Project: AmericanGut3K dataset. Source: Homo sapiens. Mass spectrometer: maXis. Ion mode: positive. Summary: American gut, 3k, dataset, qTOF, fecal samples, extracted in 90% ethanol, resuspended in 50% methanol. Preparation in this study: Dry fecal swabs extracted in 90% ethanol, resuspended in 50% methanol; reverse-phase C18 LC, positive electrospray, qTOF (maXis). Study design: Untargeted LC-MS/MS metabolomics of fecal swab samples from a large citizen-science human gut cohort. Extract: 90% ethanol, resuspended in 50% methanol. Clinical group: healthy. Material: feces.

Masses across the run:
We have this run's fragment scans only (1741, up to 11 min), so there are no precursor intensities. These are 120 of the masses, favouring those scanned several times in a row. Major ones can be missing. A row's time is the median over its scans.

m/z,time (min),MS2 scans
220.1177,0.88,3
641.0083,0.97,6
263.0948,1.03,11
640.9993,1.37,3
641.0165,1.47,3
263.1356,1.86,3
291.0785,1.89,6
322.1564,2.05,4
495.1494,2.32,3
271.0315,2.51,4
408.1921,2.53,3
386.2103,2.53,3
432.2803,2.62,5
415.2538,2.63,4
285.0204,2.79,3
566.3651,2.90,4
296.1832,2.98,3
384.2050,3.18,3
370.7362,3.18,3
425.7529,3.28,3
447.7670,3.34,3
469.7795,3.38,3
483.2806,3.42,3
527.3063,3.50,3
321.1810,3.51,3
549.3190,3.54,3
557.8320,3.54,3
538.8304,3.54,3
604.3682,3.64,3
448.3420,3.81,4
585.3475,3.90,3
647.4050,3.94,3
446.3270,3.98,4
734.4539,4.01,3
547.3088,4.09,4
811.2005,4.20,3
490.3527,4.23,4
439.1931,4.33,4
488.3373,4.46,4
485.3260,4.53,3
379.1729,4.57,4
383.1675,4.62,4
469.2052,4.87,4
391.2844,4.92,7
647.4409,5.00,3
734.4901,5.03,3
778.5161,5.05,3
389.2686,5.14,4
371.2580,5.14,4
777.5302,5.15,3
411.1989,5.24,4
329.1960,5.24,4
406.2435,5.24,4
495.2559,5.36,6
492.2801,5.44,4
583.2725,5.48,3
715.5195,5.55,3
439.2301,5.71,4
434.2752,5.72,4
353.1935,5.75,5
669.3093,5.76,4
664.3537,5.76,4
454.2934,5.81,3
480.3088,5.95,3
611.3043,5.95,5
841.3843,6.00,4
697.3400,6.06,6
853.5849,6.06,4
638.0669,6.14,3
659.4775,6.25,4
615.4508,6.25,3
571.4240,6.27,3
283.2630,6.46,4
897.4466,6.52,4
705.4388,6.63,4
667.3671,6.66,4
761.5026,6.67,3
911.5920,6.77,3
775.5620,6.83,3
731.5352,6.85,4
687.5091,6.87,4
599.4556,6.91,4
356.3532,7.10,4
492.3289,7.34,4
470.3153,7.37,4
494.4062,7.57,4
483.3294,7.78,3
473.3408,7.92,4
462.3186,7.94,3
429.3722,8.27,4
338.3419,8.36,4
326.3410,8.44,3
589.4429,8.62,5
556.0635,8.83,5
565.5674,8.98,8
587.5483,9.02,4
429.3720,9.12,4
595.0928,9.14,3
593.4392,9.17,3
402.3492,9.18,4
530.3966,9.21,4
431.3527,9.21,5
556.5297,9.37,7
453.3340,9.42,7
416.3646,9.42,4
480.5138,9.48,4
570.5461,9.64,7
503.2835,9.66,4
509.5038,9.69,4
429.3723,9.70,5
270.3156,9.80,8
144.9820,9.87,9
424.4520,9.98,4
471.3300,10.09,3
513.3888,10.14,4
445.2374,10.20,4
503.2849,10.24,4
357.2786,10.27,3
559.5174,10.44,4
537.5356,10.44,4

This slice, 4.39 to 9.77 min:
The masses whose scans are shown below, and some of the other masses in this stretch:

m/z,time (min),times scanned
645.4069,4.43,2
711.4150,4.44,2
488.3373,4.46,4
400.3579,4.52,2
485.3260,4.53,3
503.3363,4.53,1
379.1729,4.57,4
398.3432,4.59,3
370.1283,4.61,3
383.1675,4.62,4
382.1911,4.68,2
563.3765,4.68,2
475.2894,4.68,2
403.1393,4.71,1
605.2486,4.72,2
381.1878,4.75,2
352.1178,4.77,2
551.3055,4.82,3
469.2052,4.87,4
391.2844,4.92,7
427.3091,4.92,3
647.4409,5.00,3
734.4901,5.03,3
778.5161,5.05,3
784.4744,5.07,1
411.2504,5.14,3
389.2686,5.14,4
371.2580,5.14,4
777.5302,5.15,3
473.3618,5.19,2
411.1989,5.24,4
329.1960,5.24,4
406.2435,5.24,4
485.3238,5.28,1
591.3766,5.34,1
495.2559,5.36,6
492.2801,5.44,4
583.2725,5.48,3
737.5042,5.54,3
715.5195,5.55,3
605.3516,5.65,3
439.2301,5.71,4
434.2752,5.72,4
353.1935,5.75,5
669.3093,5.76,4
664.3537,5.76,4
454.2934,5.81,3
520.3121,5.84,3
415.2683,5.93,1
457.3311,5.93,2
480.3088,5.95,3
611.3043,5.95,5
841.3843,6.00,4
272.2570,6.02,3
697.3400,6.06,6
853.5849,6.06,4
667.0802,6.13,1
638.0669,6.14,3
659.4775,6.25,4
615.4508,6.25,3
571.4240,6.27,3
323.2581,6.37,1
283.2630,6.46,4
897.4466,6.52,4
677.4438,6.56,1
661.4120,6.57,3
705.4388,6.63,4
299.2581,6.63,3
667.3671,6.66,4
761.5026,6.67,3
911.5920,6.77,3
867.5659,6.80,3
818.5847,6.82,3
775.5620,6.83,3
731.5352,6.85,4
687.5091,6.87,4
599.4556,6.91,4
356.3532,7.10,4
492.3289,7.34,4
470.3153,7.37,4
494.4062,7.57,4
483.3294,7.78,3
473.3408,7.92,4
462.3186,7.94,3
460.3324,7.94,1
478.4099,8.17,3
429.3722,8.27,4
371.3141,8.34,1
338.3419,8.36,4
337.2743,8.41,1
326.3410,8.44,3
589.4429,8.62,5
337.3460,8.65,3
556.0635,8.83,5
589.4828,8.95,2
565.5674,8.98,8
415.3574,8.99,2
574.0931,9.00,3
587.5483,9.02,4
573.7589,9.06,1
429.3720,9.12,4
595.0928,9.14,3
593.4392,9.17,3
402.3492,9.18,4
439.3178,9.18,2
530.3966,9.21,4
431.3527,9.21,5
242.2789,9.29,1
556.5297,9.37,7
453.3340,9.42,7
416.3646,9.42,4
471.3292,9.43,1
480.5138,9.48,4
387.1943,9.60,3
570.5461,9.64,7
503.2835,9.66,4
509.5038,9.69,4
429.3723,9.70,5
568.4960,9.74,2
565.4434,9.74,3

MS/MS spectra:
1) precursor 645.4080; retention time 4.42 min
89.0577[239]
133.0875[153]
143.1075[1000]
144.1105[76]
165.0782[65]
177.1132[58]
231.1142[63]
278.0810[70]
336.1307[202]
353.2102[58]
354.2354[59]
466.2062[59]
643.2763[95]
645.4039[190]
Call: Ion formula C30H61O14+; adduct and structure open. A better scan would help confirm this.
Peak formulas, by exact mass: 143.1075 C8H15O2+; 353.2102 C23H29O3+; 645.4039 precursor

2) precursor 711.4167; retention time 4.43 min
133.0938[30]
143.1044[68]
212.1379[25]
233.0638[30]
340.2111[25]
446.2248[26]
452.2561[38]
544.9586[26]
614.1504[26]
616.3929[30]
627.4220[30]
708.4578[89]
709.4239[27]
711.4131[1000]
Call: Ion formula probably C32H64NaO15+. This ion alone may not settle the call.

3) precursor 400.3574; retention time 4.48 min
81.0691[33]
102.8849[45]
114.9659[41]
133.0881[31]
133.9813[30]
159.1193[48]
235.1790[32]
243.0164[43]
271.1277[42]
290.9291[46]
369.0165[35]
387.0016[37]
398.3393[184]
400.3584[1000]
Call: Ion formula probably C27H46NO+.

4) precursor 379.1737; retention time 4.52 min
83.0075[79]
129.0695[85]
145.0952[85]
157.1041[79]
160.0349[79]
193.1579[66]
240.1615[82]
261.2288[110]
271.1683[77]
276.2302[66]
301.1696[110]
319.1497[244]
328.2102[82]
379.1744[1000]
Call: Ion formula probably C20H27O7+. A better scan would help confirm this.

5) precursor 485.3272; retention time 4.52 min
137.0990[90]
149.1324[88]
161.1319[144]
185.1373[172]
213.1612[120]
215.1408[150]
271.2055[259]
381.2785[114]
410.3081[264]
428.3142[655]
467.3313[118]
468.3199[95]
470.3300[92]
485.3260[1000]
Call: Ion formula C30H45O5+; adduct and structure open. A better scan would help confirm this.

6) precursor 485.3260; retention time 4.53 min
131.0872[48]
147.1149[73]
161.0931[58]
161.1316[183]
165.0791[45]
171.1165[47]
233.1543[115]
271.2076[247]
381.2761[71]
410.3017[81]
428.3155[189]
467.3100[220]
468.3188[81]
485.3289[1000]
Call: Ion formula probably C30H45O5+.

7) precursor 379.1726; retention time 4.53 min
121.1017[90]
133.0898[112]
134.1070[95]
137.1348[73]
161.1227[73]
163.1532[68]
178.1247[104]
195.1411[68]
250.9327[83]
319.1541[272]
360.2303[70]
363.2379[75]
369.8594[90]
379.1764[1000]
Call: Low-mass fragments fit 121.1017 C9H13+.

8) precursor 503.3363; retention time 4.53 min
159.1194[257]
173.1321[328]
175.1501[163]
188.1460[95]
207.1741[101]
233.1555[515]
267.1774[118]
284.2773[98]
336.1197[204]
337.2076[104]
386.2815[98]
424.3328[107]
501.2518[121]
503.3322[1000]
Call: Low-mass fragments fit 173.1321 C13H17+.

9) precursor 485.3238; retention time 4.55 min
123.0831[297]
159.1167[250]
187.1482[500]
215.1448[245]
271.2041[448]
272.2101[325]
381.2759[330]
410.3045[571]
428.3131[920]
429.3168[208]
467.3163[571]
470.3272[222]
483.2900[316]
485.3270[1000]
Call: Ion formula probably C30H45O5+. A better scan would help confirm this.

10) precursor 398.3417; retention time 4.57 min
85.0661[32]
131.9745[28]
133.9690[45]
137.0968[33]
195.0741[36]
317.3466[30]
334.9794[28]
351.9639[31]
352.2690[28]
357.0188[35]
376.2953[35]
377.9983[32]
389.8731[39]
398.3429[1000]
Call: Ion formula C27H44NO+; adduct and structure open. A better scan would help confirm this.

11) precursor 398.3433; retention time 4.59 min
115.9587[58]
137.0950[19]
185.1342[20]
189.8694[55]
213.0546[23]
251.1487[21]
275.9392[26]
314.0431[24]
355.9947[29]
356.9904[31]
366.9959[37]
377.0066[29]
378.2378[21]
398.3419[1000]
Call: Ion formula probably C27H44NO+. A better scan would help confirm this.

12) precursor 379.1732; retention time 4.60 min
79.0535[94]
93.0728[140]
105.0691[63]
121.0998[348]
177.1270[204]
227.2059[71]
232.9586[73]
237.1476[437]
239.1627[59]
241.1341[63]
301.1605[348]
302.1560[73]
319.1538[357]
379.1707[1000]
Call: Ion formula probably C18H28NaO7+.

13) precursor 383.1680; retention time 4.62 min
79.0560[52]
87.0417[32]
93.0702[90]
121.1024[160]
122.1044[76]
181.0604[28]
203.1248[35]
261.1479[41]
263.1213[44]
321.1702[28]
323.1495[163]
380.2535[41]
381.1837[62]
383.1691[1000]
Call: Ion formula probably C17H28NaO8+. A better scan would help confirm this.

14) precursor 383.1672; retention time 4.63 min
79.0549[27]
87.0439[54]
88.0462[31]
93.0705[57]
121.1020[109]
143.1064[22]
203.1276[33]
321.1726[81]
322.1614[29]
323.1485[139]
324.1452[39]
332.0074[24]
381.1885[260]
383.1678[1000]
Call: Ion formula probably C17H28NaO8+.
Peak formulas, by exact mass: 79.0549 C6H7+; 87.0439 C4H7O2+; 93.0705 C7H9+; 121.1020 C9H13+; 143.1064 C8H15O2+; 203.1276 C10H19O4+; 383.1678 precursor

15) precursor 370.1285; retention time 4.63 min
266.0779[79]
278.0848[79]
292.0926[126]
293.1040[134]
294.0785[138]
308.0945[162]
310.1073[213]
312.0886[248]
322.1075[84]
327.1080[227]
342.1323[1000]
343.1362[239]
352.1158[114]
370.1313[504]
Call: Precursor loses CO to 342.1323, C2H4O2 to 310.1073.

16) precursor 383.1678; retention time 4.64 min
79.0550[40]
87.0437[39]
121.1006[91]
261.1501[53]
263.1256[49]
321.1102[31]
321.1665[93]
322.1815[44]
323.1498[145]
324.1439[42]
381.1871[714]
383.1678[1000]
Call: Ion C17H28NaO8+, likely [M+Na]+ of C17H28O8; structure open.

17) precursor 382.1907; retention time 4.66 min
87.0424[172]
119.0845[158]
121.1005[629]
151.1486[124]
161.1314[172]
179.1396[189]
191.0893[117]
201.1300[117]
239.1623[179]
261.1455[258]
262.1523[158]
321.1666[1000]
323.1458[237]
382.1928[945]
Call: Ion formula probably C18H30NaO7+. What was isolated is the M+1 isotope of that ion.

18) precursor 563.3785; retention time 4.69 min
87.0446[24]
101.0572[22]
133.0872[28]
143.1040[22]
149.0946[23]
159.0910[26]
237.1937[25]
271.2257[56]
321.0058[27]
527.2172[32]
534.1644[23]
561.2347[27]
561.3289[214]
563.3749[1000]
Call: Ion formula probably C27H56NaO10+. This ion alone may not settle the call.

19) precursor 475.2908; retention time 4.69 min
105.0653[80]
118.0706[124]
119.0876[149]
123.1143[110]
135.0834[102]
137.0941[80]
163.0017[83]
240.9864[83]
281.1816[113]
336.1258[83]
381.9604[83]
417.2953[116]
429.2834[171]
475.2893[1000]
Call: Ion formula probably C28H43O4S+. A better scan would help confirm this.

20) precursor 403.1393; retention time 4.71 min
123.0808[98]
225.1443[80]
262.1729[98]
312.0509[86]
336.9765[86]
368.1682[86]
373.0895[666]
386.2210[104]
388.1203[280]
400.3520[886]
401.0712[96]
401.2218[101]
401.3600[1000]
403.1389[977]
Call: Ion formula probably C21H23O8+. A better scan would help confirm this. Some main peaks are unassigned, so the spectrum may be mixed.

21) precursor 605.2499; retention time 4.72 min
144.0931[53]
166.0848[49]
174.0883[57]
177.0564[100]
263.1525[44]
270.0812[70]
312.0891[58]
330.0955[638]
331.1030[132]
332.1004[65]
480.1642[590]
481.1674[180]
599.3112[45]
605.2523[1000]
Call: Unassigned.

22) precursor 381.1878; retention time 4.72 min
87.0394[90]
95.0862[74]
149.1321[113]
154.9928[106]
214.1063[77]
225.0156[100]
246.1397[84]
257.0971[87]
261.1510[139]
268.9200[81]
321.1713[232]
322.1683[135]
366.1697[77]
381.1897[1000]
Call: Ion formula probably C18H30NaO7+.

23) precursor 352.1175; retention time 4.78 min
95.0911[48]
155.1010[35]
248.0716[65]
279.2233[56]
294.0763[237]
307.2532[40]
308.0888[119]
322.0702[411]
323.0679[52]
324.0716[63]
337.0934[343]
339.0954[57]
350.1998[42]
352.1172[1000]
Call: Ion C20H18NO5+, likely [M+H]+ of C20H17NO5; structure open.
Peak formulas, by exact mass: 248.0716 C16H10NO2+; 294.0763 C17H12NO4+ (loss of C3H6O); 322.0702 C18H12NO5+ (loss of C2H6); 337.0934 C19H15NO5+•; 352.1172 precursor

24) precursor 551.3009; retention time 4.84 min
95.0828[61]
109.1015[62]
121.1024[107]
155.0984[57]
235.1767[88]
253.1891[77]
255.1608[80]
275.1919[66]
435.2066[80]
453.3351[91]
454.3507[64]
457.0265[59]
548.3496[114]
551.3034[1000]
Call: Ion formula probably C28H48NaO7S+.

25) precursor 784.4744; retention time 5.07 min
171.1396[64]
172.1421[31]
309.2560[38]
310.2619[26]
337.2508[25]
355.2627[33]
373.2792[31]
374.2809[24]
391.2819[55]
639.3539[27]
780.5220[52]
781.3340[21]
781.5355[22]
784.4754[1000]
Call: Ion formula probably C36H72NaO16+. What was isolated is the M+1 isotope of that ion.

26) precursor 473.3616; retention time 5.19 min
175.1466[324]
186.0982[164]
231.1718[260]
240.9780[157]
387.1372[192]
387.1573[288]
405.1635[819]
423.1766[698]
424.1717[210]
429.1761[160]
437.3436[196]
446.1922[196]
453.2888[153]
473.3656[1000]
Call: Ion formula probably C30H49O4+. Some main peaks are unassigned, so the spectrum may be mixed.

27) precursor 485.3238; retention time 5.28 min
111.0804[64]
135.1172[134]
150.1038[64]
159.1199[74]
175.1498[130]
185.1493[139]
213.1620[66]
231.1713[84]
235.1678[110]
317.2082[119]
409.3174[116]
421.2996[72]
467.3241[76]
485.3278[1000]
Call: Ion formula C30H45O5+; adduct and structure open. A better scan would help confirm this.

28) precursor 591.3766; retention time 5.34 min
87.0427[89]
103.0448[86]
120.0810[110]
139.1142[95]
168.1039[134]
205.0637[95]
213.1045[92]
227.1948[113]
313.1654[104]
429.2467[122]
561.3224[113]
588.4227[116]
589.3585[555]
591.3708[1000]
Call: Low-mass fragments fit 120.0810 C8H10N+.

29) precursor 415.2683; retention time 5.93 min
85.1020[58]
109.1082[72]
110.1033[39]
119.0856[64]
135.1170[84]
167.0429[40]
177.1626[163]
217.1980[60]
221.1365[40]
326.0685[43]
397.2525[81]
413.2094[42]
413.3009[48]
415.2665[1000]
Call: Ion formula probably C22H39O7+. A better scan would help confirm this.

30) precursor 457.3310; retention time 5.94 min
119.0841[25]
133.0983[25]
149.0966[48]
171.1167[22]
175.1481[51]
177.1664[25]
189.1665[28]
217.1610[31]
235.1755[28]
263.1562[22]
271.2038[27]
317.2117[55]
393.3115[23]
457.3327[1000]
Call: Ion formula C29H45O4+; adduct and structure open.

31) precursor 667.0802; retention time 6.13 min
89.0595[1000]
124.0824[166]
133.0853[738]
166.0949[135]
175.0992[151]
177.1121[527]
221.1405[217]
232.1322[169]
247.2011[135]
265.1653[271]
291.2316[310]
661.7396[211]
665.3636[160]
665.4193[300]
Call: Low-mass fragments fit 89.0595 C4H9O2+.

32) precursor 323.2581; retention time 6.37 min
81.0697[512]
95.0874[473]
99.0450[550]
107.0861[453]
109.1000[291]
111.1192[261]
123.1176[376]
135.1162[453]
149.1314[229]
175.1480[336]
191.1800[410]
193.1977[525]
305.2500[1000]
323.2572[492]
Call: Ion formula C20H35O3+; adduct and structure open.
Peak formulas, by exact mass: 81.0697 C6H9+; 99.0450 C5H7O2+; 107.0861 C8H11+; 123.1176 C9H15+; 135.1162 C10H15+; 149.1314 C11H17+; 175.1480 C13H19+; 191.1800 C14H23+; 323.2572 precursor

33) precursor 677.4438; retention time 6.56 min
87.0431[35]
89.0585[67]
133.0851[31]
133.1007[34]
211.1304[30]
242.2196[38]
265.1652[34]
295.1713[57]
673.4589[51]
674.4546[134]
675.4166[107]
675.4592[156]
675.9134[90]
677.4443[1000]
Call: Low-mass fragments fit 133.1007 C10H13+, 87.0431 C4H7O2+.

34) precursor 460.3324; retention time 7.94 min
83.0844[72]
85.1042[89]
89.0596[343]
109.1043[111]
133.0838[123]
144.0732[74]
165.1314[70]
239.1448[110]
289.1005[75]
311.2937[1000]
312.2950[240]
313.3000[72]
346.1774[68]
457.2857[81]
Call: Low-mass fragments fit 89.0596 C4H9O2+, 83.0844 C6H11+.

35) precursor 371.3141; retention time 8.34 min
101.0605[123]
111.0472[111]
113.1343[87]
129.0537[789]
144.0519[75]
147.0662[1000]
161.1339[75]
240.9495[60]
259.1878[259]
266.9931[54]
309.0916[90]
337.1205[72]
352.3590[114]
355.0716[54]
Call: Ion formula C22H43O4+; adduct and structure open. A better scan would help confirm this.

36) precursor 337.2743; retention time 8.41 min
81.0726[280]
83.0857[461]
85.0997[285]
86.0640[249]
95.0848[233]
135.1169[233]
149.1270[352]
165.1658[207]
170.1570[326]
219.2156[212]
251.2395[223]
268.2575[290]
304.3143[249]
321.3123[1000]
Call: Ion formula probably C21H37O3+. Some main peaks are unassigned, so the spectrum may be mixed.

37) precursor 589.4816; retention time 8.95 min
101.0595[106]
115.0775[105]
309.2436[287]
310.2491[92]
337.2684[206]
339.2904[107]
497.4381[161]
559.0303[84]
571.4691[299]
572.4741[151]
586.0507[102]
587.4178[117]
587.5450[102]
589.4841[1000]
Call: Ion formula probably C37H65O5+.

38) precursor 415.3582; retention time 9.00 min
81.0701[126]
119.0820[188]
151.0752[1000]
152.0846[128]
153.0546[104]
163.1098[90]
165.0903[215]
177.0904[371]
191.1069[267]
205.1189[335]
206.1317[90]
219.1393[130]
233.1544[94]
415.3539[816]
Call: Ion formula probably C28H47O2+. A better scan would help confirm this.
Possible structures for C28H46O2 [M+H]+ (probability): 0.10 CC(C)=CCCC(C)CCCC(C)CCCC1(C)CCc2cc(O)c(C)c(C)c2O1; 0.10 CC(=CCCC(C)CCCC1(C)CCc2cc(O)c(C)c(C)c2O1)CCCC(C)C; 0.07 CC(=CCCC1(C)CCc2cc(O)c(C)c(C)c2O1)CCCC(C)CCCC(C)C; 0.07 CC(=CCCC(C)CCCC1(C)CCc2c(C)c(O)cc(C)c2O1)CCCC(C)C; 0.06 CC(C)=CCCC(C)CCCC(C)CCCC1(C)CCc2c(C)c(O)cc(C)c2O1; 0.60 other
Peak formulas, by exact mass: 81.0701 C6H9+; 151.0752 C9H11O2+; 165.0903 C10H13O2+; 177.0904 C11H13O2+; 191.1069 C12H15O2+; 233.1544 C15H21O2+; 415.3539 precursor

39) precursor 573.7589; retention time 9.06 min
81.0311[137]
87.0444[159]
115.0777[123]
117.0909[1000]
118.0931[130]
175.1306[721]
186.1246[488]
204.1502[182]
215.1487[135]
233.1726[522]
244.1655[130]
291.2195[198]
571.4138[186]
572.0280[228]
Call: Low-mass fragments fit 87.0444 C4H7O2+.

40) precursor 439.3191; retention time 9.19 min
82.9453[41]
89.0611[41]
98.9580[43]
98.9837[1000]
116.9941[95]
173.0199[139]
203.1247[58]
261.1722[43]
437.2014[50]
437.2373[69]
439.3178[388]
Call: Ion formula probably C27H44NaO3+. This ion alone may not settle the call.
Peak formulas, by exact mass: 173.0199 C8H6NaO3+; 439.3178 precursor

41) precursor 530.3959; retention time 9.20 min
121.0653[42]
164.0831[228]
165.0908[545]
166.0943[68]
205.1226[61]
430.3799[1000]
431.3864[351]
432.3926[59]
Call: Ion formula probably C34H53NNaO2+. This ion alone may not settle the call.
Peak formulas, by exact mass: 121.0653 C8H9O+; 164.0831 C10H12O2+•; 165.0908 C10H13O2+; 205.1226 C13H17O2+; 431.3864 C29H51O2+ (loss of C5H2NNa)

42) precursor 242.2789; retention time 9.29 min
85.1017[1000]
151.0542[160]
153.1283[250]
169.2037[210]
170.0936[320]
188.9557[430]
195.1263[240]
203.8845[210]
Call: Unassigned.

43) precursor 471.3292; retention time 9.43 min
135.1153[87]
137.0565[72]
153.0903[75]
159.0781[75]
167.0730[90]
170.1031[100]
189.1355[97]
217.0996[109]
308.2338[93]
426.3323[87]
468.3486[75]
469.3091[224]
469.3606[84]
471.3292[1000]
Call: Low-mass fragments fit 170.1031 C6H12N5O+.

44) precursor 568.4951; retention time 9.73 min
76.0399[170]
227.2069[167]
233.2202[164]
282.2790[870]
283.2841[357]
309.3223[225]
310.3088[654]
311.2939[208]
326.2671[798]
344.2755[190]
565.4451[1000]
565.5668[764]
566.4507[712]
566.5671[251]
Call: Ion formula probably C34H66NO5+. A better scan would help confirm this. Some main peaks are unassigned, so the spectrum may be mixed.

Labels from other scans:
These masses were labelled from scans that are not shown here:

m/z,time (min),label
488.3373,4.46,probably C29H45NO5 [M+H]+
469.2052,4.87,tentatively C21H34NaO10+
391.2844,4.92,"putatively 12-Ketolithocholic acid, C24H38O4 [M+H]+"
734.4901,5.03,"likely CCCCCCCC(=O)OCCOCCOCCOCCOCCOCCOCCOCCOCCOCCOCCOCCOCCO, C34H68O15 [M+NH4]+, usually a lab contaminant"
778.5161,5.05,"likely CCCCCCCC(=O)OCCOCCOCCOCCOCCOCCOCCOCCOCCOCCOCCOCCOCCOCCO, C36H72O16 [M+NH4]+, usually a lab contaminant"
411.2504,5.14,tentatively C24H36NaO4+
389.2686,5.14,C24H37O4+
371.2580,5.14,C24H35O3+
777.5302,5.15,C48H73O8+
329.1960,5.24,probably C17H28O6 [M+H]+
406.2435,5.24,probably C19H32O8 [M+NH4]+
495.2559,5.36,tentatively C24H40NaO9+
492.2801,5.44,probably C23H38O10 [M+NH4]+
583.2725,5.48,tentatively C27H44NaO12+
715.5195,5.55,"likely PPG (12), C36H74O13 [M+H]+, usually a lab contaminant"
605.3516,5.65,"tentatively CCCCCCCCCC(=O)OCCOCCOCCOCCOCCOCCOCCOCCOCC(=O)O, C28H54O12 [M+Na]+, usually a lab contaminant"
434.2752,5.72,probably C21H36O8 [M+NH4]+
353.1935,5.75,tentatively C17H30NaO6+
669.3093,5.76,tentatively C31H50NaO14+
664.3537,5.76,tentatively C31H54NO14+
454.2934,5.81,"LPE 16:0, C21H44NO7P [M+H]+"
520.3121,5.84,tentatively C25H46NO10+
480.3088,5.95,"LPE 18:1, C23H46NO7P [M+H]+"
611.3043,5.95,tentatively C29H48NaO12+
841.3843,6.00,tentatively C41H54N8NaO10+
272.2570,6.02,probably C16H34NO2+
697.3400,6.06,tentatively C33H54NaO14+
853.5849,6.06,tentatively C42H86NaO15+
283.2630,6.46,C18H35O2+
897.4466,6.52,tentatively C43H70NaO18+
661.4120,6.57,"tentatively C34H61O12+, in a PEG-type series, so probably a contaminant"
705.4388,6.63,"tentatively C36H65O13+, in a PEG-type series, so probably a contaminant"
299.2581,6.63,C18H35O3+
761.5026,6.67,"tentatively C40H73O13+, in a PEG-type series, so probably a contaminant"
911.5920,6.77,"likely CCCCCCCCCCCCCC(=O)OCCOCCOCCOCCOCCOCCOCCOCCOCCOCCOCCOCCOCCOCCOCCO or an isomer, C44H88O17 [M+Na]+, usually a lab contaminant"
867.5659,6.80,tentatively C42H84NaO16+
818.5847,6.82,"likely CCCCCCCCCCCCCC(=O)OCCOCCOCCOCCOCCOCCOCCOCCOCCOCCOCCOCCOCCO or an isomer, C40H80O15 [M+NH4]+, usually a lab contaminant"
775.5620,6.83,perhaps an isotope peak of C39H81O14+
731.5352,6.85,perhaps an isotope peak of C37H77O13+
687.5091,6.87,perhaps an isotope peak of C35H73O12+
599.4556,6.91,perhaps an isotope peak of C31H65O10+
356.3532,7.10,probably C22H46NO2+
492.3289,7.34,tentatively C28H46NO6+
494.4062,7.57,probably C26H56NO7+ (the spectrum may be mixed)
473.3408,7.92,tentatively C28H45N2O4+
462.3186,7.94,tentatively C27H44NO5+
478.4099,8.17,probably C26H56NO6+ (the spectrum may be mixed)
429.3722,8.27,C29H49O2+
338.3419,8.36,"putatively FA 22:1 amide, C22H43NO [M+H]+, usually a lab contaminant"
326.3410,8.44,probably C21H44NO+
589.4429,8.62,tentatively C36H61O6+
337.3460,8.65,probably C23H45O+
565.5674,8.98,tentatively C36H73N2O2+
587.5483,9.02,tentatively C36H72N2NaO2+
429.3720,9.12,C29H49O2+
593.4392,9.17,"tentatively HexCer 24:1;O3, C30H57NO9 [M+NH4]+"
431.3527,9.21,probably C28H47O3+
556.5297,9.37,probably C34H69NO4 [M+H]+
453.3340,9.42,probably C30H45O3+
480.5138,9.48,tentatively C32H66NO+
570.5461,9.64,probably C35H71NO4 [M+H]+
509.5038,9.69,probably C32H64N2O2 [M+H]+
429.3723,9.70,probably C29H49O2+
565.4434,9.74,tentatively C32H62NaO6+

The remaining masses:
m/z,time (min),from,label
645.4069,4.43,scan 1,"probably C30H61O14+, in a PEG-type series, so probably a contaminant"
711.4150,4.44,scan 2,tentatively C32H64NaO15+
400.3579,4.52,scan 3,tentatively C27H46NO+
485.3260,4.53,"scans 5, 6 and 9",probably C30H45O5+
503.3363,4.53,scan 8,not assigned
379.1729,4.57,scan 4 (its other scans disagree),tentatively C20H27O7+
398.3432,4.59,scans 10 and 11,probably C27H44NO+
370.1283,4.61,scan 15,not assigned
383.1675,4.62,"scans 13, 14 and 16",probably C17H28O8 [M+Na]+
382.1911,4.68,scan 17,perhaps an isotope peak of C18H30NaO7+
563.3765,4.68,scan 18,tentatively C27H56NaO10+
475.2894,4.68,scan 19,tentatively C28H43O4S+
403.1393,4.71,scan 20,tentatively C21H23O8+ (the spectrum may be mixed)
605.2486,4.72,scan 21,not assigned
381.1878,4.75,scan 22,tentatively C18H30NaO7+
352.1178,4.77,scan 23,probably C20H17NO5 [M+H]+
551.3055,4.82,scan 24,tentatively C28H48NaO7S+
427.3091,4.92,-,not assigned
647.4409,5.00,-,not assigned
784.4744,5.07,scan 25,perhaps an isotope peak of C36H72NaO16+
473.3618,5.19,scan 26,tentatively C30H49O4+ (the spectrum may be mixed)
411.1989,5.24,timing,probably [M+Na]+ of the molecule that gives 406.2435 (C19H32O8)
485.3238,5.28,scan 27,probably C30H45O5+
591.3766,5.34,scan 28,not assigned
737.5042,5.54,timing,"probably [M+Na]+ of the molecule that gives 715.5195 (likely PPG (12)), usually a lab contaminant"
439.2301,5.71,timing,probably [M+Na]+ of the molecule that gives 434.2752 (C21H36O8)
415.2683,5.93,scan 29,tentatively C22H39O7+
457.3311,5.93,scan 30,probably C29H45O4+
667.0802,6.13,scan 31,not assigned
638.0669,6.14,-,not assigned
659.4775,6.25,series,"probably an ethoxylated polymer, one of a series with steps of C2H4O"
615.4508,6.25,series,"probably an ethoxylated polymer, one of a series with steps of C2H4O"
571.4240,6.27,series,"probably an ethoxylated polymer, one of a series with steps of C2H4O"
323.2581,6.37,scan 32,C20H35O3+
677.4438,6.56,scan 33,not assigned
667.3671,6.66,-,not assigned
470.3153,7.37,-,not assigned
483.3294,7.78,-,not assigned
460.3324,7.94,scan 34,not assigned
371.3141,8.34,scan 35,probably C22H43O4+
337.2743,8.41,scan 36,tentatively C21H37O3+ (the spectrum may be mixed)
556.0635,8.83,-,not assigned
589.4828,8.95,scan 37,tentatively C37H65O5+
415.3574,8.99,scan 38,tentatively C28H47O2+
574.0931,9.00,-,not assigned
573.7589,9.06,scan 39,not assigned
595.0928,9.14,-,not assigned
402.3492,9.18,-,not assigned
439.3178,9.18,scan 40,tentatively C27H44NaO3+
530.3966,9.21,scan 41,tentatively C34H53NNaO2+
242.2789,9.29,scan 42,not assigned
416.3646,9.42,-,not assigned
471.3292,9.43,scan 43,not assigned
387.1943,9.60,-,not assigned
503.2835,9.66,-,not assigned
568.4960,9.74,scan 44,tentatively C34H66NO5+ (the spectrum may be mixed)

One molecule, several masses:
- At 5.24 min, 2 masses probably come from one molecule, C19H32O8: 406.2435 [M+NH4]+ and 411.1989 [M+Na]+.
- At 5.55 min, 2 masses probably come from one molecule, likely PPG (12) (C36H74O13), usually a lab contaminant: 715.5195 [M+H]+ and 737.5042 [M+Na]+.
- At 5.72 min, 2 masses probably come from one molecule, C21H36O8: 434.2752 [M+NH4]+ and 439.2301 [M+Na]+.